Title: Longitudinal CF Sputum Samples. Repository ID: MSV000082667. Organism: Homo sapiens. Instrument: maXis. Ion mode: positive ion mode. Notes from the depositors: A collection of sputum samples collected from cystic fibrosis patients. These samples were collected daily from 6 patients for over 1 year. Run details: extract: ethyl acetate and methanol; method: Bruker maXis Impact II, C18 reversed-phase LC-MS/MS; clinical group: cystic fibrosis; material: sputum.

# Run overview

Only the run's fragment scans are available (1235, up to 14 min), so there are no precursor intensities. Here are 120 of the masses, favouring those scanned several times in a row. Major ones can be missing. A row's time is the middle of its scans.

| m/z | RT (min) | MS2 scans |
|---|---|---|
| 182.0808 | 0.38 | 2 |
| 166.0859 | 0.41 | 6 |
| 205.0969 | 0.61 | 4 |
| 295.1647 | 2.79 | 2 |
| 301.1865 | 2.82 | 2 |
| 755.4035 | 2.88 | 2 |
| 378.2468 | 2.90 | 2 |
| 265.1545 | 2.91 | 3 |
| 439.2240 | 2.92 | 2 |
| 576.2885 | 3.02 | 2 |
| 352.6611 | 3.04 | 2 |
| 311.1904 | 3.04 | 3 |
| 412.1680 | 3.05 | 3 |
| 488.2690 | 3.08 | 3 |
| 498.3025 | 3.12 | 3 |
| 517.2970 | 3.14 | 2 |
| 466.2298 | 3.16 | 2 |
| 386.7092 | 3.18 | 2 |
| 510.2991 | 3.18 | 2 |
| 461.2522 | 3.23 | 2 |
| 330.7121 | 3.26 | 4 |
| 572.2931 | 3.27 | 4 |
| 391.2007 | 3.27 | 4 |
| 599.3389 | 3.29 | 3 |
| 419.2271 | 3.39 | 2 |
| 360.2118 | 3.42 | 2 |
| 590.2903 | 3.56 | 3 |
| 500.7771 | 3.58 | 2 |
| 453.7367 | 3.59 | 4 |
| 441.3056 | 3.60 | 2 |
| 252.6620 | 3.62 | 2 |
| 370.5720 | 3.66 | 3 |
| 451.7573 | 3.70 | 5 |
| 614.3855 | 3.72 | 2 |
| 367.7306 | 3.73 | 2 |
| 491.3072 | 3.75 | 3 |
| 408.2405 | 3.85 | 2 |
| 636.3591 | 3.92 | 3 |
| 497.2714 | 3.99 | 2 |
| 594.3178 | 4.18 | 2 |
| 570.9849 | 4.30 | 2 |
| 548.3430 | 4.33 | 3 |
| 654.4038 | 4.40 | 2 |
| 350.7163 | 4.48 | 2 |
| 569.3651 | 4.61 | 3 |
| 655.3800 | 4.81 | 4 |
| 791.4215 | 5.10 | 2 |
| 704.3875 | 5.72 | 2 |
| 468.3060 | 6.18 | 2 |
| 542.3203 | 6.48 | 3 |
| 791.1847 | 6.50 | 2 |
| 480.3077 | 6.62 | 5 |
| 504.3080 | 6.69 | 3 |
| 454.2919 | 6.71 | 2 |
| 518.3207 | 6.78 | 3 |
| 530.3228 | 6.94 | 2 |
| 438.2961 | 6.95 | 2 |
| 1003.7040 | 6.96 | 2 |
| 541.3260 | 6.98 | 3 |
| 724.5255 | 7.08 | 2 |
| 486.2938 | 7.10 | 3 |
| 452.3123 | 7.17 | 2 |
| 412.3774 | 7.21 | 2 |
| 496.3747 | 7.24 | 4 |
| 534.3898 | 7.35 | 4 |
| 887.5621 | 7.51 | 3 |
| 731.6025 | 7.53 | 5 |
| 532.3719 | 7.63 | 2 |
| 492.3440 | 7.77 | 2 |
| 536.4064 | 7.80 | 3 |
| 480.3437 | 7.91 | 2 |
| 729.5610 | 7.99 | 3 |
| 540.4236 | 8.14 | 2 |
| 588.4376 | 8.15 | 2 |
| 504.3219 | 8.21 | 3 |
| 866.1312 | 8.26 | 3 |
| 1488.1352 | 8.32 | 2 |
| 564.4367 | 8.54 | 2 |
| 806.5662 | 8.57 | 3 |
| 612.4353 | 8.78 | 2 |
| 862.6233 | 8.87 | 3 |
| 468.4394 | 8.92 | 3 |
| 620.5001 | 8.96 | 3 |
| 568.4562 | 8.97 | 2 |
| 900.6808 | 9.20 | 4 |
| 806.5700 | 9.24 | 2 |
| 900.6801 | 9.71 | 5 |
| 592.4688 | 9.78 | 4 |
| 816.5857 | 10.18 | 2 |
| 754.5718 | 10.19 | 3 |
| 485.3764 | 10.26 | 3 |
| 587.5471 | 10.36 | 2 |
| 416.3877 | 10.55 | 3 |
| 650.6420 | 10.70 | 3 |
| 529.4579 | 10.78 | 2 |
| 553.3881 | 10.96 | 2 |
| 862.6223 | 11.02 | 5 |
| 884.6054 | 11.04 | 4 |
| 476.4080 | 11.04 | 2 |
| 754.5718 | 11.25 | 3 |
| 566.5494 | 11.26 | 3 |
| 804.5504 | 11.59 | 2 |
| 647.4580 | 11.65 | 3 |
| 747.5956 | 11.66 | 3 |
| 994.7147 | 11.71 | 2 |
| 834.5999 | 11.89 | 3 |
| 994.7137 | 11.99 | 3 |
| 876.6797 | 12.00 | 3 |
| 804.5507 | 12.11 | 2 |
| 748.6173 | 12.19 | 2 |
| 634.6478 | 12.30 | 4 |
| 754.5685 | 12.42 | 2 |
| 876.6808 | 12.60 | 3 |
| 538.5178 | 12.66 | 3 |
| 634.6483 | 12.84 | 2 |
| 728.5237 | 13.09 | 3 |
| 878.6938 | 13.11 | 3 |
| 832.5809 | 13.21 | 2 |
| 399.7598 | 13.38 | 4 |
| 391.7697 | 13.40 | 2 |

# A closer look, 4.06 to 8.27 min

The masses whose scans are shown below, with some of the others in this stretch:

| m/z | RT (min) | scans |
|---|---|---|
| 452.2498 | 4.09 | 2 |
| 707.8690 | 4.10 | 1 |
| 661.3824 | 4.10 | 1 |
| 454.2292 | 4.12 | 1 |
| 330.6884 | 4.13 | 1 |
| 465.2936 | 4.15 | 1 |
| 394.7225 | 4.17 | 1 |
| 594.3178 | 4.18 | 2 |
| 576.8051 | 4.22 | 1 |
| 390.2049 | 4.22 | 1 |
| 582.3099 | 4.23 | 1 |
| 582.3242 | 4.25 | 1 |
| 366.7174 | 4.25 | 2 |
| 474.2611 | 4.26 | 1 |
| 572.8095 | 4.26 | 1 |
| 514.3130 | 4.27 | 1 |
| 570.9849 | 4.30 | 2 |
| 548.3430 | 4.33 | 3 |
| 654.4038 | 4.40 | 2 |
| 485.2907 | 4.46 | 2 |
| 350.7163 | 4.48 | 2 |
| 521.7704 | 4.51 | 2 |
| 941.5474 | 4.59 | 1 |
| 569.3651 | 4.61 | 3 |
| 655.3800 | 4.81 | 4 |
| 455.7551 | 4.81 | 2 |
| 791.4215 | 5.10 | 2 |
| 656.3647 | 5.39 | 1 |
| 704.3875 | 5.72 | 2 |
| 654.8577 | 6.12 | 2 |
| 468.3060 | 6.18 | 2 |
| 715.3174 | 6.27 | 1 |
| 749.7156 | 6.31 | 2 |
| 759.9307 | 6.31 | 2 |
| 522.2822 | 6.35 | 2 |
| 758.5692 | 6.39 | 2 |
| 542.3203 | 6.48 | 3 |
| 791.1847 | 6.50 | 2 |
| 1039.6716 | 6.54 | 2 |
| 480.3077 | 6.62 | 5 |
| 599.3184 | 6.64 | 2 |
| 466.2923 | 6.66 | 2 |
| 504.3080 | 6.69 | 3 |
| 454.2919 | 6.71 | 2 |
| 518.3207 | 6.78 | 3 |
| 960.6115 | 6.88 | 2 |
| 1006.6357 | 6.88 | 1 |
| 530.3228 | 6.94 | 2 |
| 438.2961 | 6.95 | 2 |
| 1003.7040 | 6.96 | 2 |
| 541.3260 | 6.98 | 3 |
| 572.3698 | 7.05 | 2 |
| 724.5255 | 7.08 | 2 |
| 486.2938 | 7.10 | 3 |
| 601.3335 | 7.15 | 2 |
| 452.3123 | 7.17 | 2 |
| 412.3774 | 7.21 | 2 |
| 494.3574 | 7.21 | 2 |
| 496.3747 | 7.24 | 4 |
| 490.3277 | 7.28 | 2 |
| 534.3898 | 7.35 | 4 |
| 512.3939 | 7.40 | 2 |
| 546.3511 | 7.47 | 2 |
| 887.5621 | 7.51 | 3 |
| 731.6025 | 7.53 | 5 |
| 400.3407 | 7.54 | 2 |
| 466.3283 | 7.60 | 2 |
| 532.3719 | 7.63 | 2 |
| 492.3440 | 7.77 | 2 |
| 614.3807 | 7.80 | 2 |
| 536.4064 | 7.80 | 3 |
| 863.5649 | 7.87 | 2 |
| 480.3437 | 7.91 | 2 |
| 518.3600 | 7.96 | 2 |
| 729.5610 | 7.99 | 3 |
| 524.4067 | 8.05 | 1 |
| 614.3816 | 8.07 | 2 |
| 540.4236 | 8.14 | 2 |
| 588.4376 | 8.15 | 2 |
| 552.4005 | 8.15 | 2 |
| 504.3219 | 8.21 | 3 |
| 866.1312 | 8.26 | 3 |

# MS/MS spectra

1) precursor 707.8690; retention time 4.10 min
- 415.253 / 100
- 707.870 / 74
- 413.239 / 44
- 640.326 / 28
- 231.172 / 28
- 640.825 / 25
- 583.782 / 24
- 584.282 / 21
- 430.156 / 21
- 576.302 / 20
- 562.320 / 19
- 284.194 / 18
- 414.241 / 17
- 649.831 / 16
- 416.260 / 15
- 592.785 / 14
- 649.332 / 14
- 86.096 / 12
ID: Small ions: 86.096 C5H12N+.

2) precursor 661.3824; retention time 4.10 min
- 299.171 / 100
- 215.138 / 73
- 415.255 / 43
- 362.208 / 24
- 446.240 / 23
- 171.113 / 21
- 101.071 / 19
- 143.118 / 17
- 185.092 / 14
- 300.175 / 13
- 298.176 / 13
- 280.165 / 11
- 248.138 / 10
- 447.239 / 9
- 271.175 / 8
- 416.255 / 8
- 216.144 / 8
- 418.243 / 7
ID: Small ions: 171.113 C8H15N2O2+, 101.071 C4H9N2O+.

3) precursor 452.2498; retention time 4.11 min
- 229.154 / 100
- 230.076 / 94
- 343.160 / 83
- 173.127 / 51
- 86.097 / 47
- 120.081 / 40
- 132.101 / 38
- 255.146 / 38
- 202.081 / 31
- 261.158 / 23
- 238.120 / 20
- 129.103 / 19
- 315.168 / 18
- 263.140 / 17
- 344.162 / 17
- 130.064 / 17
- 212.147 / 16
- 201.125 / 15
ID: Small ions: 120.081 C8H10N+.

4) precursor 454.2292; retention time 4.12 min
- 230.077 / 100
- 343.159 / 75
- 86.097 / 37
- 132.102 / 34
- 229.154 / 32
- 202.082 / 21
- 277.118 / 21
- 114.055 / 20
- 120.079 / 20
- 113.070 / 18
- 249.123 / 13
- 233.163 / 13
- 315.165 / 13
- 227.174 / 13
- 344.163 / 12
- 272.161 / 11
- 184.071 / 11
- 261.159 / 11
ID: Small ions: 114.055 C5H8NO2+, 113.070 C5H9N2O+, 86.097 C5H12N+.

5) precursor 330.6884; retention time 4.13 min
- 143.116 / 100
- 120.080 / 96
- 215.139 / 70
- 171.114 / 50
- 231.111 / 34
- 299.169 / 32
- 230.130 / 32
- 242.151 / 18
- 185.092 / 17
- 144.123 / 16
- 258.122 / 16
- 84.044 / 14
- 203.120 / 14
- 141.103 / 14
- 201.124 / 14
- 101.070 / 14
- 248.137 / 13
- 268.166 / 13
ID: Small ions: 84.044 C4H6NO+.

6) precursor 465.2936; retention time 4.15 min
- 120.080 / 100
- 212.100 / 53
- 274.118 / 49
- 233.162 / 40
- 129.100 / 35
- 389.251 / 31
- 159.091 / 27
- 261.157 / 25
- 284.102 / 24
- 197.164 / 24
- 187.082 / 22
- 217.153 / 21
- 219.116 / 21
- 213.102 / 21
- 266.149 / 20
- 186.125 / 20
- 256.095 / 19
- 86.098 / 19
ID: Small ions: 159.091 C10H11N2+, 120.080 C8H10N+.

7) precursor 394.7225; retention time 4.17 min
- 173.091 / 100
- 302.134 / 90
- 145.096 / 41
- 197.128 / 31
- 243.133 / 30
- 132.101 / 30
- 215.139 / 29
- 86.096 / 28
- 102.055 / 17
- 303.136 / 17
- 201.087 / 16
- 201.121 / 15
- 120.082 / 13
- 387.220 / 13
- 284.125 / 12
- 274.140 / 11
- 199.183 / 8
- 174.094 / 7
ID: Small ions: 173.091 C7H13N2O3+, 145.096 C6H13N2O2+, 102.055 C4H8NO2+, 86.096 C5H12N+.

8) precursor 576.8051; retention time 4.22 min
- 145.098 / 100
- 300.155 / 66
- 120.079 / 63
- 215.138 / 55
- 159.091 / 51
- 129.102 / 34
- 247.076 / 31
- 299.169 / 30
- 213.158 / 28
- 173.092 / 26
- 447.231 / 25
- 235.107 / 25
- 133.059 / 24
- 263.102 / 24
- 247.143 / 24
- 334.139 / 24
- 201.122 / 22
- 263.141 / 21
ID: Small ions: 159.091 C10H11N2+, 129.102 C6H13N2O+.

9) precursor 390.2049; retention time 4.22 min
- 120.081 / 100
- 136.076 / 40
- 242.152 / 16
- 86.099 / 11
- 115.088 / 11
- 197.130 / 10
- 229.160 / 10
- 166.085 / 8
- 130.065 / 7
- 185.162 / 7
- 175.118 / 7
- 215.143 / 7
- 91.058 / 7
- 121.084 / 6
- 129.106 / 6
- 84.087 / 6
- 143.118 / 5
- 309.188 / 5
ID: Small ions: 143.118 C7H15N2O+, 136.076 C8H10NO+, 130.065 C9H8N+.

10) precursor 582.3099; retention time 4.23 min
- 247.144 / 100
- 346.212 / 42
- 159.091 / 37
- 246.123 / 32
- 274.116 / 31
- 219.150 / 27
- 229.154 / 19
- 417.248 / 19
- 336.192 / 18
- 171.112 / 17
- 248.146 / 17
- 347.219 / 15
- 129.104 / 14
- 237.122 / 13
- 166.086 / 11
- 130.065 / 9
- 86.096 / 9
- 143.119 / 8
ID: Small ions: 159.091 C10H11N2+, 130.065 C9H8N+, 86.096 C5H12N+.

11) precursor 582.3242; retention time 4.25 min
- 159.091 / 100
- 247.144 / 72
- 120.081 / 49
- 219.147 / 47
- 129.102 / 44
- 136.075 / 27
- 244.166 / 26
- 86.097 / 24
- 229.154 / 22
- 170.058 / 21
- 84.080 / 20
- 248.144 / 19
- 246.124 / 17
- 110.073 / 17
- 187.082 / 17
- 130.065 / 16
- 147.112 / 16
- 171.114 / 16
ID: Small ions: 159.091 C10H11N2+, 147.112 C6H15N2O2+, 136.075 C8H10NO+, 130.065 C9H8N+, 129.102 C6H13N2O+, 120.081 C8H10N+, 86.097 C5H12N+.

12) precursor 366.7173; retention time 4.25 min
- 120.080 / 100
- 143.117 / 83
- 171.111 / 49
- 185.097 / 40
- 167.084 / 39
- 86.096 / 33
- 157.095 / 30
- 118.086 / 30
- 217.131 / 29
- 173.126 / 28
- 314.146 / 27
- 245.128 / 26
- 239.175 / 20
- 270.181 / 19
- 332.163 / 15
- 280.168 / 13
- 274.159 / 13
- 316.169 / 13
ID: Small ions: 143.117 C7H15N2O+, 120.080 C8H10N+, 118.086 C5H12NO2+.

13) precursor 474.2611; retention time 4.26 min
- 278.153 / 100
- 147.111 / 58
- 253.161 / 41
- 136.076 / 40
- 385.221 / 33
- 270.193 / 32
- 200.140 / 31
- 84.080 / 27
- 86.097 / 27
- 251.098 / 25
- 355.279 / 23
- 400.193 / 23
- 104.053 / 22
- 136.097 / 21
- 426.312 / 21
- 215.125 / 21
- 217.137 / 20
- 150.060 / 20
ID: Small ions: 136.097 C5H14NO3+, 136.076 C8H10NO+, 86.097 C5H12N+, 84.080 C5H10N+.

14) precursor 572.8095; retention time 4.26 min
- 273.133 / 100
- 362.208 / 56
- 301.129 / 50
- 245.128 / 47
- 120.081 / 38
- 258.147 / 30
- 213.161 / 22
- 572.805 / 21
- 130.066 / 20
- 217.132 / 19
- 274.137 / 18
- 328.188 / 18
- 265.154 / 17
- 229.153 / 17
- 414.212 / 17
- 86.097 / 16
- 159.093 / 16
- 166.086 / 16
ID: Small ions: 120.081 C8H10N+, 86.097 C5H12N+.

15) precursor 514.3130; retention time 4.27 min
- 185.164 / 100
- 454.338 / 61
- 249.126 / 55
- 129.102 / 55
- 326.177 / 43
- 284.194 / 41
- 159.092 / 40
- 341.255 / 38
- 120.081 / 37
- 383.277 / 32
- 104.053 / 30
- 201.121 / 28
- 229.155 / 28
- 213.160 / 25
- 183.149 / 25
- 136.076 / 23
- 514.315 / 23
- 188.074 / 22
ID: Small ions: 159.092 C10H11N2+, 136.076 C8H10NO+, 120.081 C8H10N+.

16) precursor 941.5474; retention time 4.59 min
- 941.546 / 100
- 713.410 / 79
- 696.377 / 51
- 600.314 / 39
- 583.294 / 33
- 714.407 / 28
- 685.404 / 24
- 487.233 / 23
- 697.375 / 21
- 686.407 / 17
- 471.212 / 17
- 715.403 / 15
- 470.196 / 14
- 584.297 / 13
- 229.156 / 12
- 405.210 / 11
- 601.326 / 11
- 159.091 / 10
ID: Small ions: 159.091 C10H11N2+.

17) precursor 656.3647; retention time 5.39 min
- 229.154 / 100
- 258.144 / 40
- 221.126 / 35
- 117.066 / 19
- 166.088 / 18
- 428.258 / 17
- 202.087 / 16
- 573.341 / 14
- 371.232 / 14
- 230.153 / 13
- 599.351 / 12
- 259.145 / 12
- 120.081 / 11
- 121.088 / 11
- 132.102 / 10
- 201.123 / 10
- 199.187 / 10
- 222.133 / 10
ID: Small ions: 132.102 C6H14NO2+, 120.081 C8H10N+.

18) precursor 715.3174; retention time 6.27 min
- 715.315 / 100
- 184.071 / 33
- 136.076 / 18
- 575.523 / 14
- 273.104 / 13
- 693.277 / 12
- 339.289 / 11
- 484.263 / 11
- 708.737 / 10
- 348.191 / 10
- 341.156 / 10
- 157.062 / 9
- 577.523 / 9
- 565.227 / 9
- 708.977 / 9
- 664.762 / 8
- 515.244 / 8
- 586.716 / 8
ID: Small ions: 136.076 C8H10NO+.

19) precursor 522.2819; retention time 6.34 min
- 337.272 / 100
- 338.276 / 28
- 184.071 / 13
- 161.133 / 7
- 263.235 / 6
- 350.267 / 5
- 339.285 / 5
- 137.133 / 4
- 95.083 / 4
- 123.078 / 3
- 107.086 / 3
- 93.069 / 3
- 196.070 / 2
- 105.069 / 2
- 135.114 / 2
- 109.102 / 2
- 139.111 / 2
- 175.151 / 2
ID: Ion formula C24H45NO9P+; adduct and structure open. (p = 0.99). Likely class: Glycerophospholipids.
Annotated peaks:
350.267 C21H36NO3+
337.272 C21H37O3+
161.133 C12H17+
137.133 C10H17+

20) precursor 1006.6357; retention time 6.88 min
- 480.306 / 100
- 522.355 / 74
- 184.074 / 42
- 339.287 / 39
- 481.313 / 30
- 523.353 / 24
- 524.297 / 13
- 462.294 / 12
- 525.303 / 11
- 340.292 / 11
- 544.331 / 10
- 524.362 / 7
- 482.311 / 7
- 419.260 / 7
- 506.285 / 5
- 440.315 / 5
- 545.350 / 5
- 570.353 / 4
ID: Best ion formula, uncertain: C55H93NO13P+.

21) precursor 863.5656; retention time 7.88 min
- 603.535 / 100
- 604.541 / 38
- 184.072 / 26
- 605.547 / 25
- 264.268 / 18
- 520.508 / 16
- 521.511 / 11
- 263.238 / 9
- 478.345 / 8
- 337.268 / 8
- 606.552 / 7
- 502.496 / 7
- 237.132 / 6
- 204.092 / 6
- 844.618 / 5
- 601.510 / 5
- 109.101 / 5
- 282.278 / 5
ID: C45H84O13P+; most likely C45H83O13P as [M+H]+. No structure assigned. A better scan would help confirm this. (p = 0.78).
Annotated peaks:
605.547 C39H73O4+
603.535 C39H71O4+
237.132 C10H21O6+
109.101 C8H13+

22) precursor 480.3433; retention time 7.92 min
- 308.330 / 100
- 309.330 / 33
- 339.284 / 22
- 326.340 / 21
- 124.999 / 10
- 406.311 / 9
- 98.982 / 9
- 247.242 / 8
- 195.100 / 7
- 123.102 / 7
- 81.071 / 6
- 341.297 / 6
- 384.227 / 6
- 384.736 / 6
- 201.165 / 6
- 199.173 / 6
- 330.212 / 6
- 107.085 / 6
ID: Best ion formula, uncertain: C24H51NO6P+. (p = 0.80). Likely class: Glycerophospholipids.
Annotated peaks:
326.340 C21H44NO+
308.330 C21H42N+
247.242 C18H31+
124.999 C2H6O4P+
107.085 C8H11+

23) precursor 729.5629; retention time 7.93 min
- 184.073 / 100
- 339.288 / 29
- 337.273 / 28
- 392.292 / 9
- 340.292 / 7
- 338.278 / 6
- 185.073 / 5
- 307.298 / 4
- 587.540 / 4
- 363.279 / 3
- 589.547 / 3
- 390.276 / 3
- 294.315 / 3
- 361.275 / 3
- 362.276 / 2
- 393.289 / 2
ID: Best ion formula, uncertain: C41H79NO7P+. The selected precursor is its M+1 isotope peak. (p = 0.64)

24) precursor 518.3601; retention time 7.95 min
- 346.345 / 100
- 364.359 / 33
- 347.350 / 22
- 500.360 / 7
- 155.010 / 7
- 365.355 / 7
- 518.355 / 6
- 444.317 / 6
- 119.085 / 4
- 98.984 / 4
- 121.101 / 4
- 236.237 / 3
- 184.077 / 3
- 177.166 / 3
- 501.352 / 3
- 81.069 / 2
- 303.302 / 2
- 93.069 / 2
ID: A weak lead: LPE O-22:3, C27H52NO6P, [M+H]+. A better scan would help confirm this. (p = 0.69).
Annotated peaks:
518.355 precursor
346.345 C24H44N+
155.010 C3H8O5P+
119.085 C9H11+

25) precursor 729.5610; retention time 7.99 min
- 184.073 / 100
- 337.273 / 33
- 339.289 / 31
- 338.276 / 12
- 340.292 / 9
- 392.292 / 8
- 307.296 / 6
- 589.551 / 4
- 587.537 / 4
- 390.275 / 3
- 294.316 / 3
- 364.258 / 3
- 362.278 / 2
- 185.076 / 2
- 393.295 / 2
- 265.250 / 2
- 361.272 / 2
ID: Ion formula C41H79NO7P+; adduct and structure open. (p = 0.96) Likely class: Glycerophospholipids. The selected precursor is its M+1 isotope peak.

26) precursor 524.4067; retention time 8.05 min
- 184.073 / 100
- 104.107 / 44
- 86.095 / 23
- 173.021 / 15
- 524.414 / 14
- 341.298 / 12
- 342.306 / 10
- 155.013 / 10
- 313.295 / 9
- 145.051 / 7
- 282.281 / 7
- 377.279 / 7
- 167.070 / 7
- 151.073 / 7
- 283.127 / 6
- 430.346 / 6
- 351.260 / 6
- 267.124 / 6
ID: C27H59NO6P+; most likely C27H58NO6P as [M+H]+. No structure assigned. (p = 0.98). Likely class: Glycerophospholipids.
Annotated peaks:
173.021 C3H10O6P+
167.070 C9H11O3+
104.107 C5H14NO+
Possible structures for C27H58NO6P [M+H]+ (probability):
Edelfosine, CCCCCCCCCCCCCCCCCCOCC(COP(=O)([O-])OCC[N+](C)(C)C)OC, p=0.46
not listed, p=0.54

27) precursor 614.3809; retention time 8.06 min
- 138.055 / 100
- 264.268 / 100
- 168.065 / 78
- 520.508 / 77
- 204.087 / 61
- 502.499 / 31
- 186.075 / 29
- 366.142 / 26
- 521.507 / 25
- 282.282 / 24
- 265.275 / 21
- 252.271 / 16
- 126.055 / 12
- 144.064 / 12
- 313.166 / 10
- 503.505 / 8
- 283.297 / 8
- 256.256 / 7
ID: Small ions: 138.055 C7H8NO2+, 126.055 C6H8NO2+.

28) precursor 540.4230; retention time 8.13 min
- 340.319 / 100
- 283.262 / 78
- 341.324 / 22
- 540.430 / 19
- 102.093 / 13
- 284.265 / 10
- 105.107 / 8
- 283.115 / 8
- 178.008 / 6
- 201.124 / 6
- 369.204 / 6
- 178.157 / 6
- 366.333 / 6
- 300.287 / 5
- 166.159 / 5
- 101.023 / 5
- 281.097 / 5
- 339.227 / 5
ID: Best ion formula, uncertain: C31H58NO6+. A better scan would help confirm this. (p = 0.87).
Annotated peaks:
540.430 precursor
340.319 C21H42NO2+
283.262 C18H35O2+
166.159 C11H20N+
101.023 C4H5O3+

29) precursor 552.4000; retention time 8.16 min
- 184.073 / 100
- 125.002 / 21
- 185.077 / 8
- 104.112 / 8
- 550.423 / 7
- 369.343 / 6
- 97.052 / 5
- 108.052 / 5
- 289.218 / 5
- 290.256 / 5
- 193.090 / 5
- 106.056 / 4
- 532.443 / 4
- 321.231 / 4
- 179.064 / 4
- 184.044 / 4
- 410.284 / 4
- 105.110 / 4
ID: A weak lead: PC O-20:0, C28H58NO7P, [M+H]+. (p = 0.56)

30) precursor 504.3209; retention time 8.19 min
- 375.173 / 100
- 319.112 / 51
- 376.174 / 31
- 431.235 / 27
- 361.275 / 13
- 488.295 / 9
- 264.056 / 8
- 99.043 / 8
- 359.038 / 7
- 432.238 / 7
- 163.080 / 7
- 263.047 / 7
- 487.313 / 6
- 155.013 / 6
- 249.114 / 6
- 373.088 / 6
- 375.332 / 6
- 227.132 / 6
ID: [M+NH4]+ of C29H43O4P; best candidate, uncertain: CC(C)(C)c1cc2c(c(C(C)(C)C)c1)OP(=O)(O)Oc1c(cc(C(C)(C)C)cc1C(C)(C)C)C2. A better scan would help confirm this. (p = 0.57).
Annotated peaks:
431.235 C25H36O4P+ (C4H11N lost)
375.173 C21H28O4P+
361.275 C26H35N+•
263.047 C13H12O4P+
Possible structures for C29H43O4P [M+NH4]+ (probability):
CC(C)(C)c1cc2c(c(C(C)(C)C)c1)OP(=O)(O)Oc1c(cc(C(C)(C)C)cc1C(C)(C)C)C2, p=0.57
not listed, p=0.43

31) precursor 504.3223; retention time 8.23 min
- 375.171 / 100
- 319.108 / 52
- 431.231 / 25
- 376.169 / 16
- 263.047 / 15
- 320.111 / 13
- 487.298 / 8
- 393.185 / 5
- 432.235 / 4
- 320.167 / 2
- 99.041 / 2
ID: [M+NH4]+ of C29H43O4P; best candidate, uncertain: CC(C)(C)c1cc2c(c(C(C)(C)C)c1)OP(=O)(O)Oc1c(cc(C(C)(C)C)cc1C(C)(C)C)C2. (p = 0.60).
Annotated peaks:
487.298 C29H44O4P+ (NH3 lost)
375.171 C21H28O4P+
319.108 C17H20O4P+
263.047 C13H12O4P+
Possible structures for C29H43O4P [M+NH4]+ (probability):
CC(C)(C)c1cc2c(c(C(C)(C)C)c1)OP(=O)(O)Oc1c(cc(C(C)(C)C)cc1C(C)(C)C)C2, p=0.60
not listed, p=0.40

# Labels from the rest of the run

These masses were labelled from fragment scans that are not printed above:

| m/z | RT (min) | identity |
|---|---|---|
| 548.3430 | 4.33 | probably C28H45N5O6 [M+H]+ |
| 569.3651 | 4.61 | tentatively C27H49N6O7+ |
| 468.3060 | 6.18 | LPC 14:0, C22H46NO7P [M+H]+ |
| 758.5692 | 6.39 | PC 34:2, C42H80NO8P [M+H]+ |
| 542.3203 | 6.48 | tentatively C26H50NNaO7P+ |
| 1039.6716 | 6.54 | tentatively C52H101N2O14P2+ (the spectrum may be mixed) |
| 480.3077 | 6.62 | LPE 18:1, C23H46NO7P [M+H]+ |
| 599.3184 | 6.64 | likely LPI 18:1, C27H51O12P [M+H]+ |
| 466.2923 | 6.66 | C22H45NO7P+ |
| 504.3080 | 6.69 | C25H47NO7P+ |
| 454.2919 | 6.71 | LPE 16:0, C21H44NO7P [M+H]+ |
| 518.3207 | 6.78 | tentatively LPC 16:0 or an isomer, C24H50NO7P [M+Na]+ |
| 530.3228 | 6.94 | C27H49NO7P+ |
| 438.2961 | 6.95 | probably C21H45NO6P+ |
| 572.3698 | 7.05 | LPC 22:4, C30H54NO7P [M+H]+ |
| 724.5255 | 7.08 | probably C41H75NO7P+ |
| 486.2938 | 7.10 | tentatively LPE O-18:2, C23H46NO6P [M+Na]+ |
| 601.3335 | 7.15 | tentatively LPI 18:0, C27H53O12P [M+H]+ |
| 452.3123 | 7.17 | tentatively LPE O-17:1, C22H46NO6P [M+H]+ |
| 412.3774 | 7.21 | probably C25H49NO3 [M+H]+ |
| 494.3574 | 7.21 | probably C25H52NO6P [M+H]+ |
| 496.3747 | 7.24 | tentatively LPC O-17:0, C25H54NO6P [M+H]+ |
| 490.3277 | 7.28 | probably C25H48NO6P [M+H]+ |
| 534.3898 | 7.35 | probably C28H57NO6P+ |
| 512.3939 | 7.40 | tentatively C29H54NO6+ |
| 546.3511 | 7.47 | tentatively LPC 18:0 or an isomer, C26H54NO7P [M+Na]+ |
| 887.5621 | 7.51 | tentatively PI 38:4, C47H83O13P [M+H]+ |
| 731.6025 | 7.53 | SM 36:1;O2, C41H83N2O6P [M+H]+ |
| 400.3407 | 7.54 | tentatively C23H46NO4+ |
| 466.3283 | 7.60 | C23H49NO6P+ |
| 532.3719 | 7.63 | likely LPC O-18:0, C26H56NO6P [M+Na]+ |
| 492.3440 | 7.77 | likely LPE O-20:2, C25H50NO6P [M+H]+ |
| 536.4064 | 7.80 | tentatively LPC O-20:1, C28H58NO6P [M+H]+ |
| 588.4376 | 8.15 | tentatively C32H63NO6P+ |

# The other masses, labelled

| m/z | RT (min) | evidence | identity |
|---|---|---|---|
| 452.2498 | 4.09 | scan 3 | unlabelled |
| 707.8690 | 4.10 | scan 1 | unlabelled |
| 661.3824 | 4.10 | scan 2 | unlabelled |
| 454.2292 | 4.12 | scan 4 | unlabelled |
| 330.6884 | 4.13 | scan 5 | unlabelled |
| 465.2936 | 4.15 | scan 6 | unlabelled |
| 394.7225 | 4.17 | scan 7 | unlabelled |
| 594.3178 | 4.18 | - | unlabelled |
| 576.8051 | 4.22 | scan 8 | unlabelled |
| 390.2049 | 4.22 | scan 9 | unlabelled |
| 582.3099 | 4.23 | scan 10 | unlabelled |
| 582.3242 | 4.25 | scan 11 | unlabelled |
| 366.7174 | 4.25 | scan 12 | unlabelled |
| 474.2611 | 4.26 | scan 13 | unlabelled |
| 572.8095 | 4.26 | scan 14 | unlabelled |
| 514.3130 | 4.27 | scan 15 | unlabelled |
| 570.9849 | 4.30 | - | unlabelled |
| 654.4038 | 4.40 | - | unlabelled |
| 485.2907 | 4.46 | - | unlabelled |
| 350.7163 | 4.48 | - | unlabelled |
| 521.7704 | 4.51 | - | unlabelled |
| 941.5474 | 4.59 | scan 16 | unlabelled |
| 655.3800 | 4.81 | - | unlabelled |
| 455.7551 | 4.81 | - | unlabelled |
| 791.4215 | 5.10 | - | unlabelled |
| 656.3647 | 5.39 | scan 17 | unlabelled |
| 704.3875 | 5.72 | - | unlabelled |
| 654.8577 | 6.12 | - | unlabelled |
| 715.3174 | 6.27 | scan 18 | unlabelled |
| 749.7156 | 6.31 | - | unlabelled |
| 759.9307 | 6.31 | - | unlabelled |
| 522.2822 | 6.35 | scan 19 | C24H45NO9P+ |
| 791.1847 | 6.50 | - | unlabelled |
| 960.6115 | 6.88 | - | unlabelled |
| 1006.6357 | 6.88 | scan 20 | tentatively C55H93NO13P+ |
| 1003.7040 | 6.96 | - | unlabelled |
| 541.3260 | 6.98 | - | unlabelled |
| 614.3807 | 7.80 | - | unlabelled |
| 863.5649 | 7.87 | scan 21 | probably C45H83O13P [M+H]+ |
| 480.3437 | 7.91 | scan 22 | tentatively C24H51NO6P+ |
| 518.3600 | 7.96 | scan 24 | tentatively LPE O-22:3, C27H52NO6P [M+H]+ |
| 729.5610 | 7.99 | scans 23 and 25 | perhaps an isotope peak of C41H79NO7P+ |
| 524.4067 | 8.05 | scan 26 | probably C27H58NO6P [M+H]+ |
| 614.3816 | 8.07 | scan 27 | unlabelled |
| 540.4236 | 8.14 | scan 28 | tentatively C31H58NO6+ |
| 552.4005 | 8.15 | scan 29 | tentatively PC O-20:0, C28H58NO7P [M+H]+ |
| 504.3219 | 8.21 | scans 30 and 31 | tentatively CC(C)(C)c1cc2c(c(C(C)(C)C)c1)OP(=O)(O)Oc1c(cc(C(C)(C)C)cc1C(C)(C)C)C2, C29H43O4P [M+NH4]+, usually a lab contaminant |
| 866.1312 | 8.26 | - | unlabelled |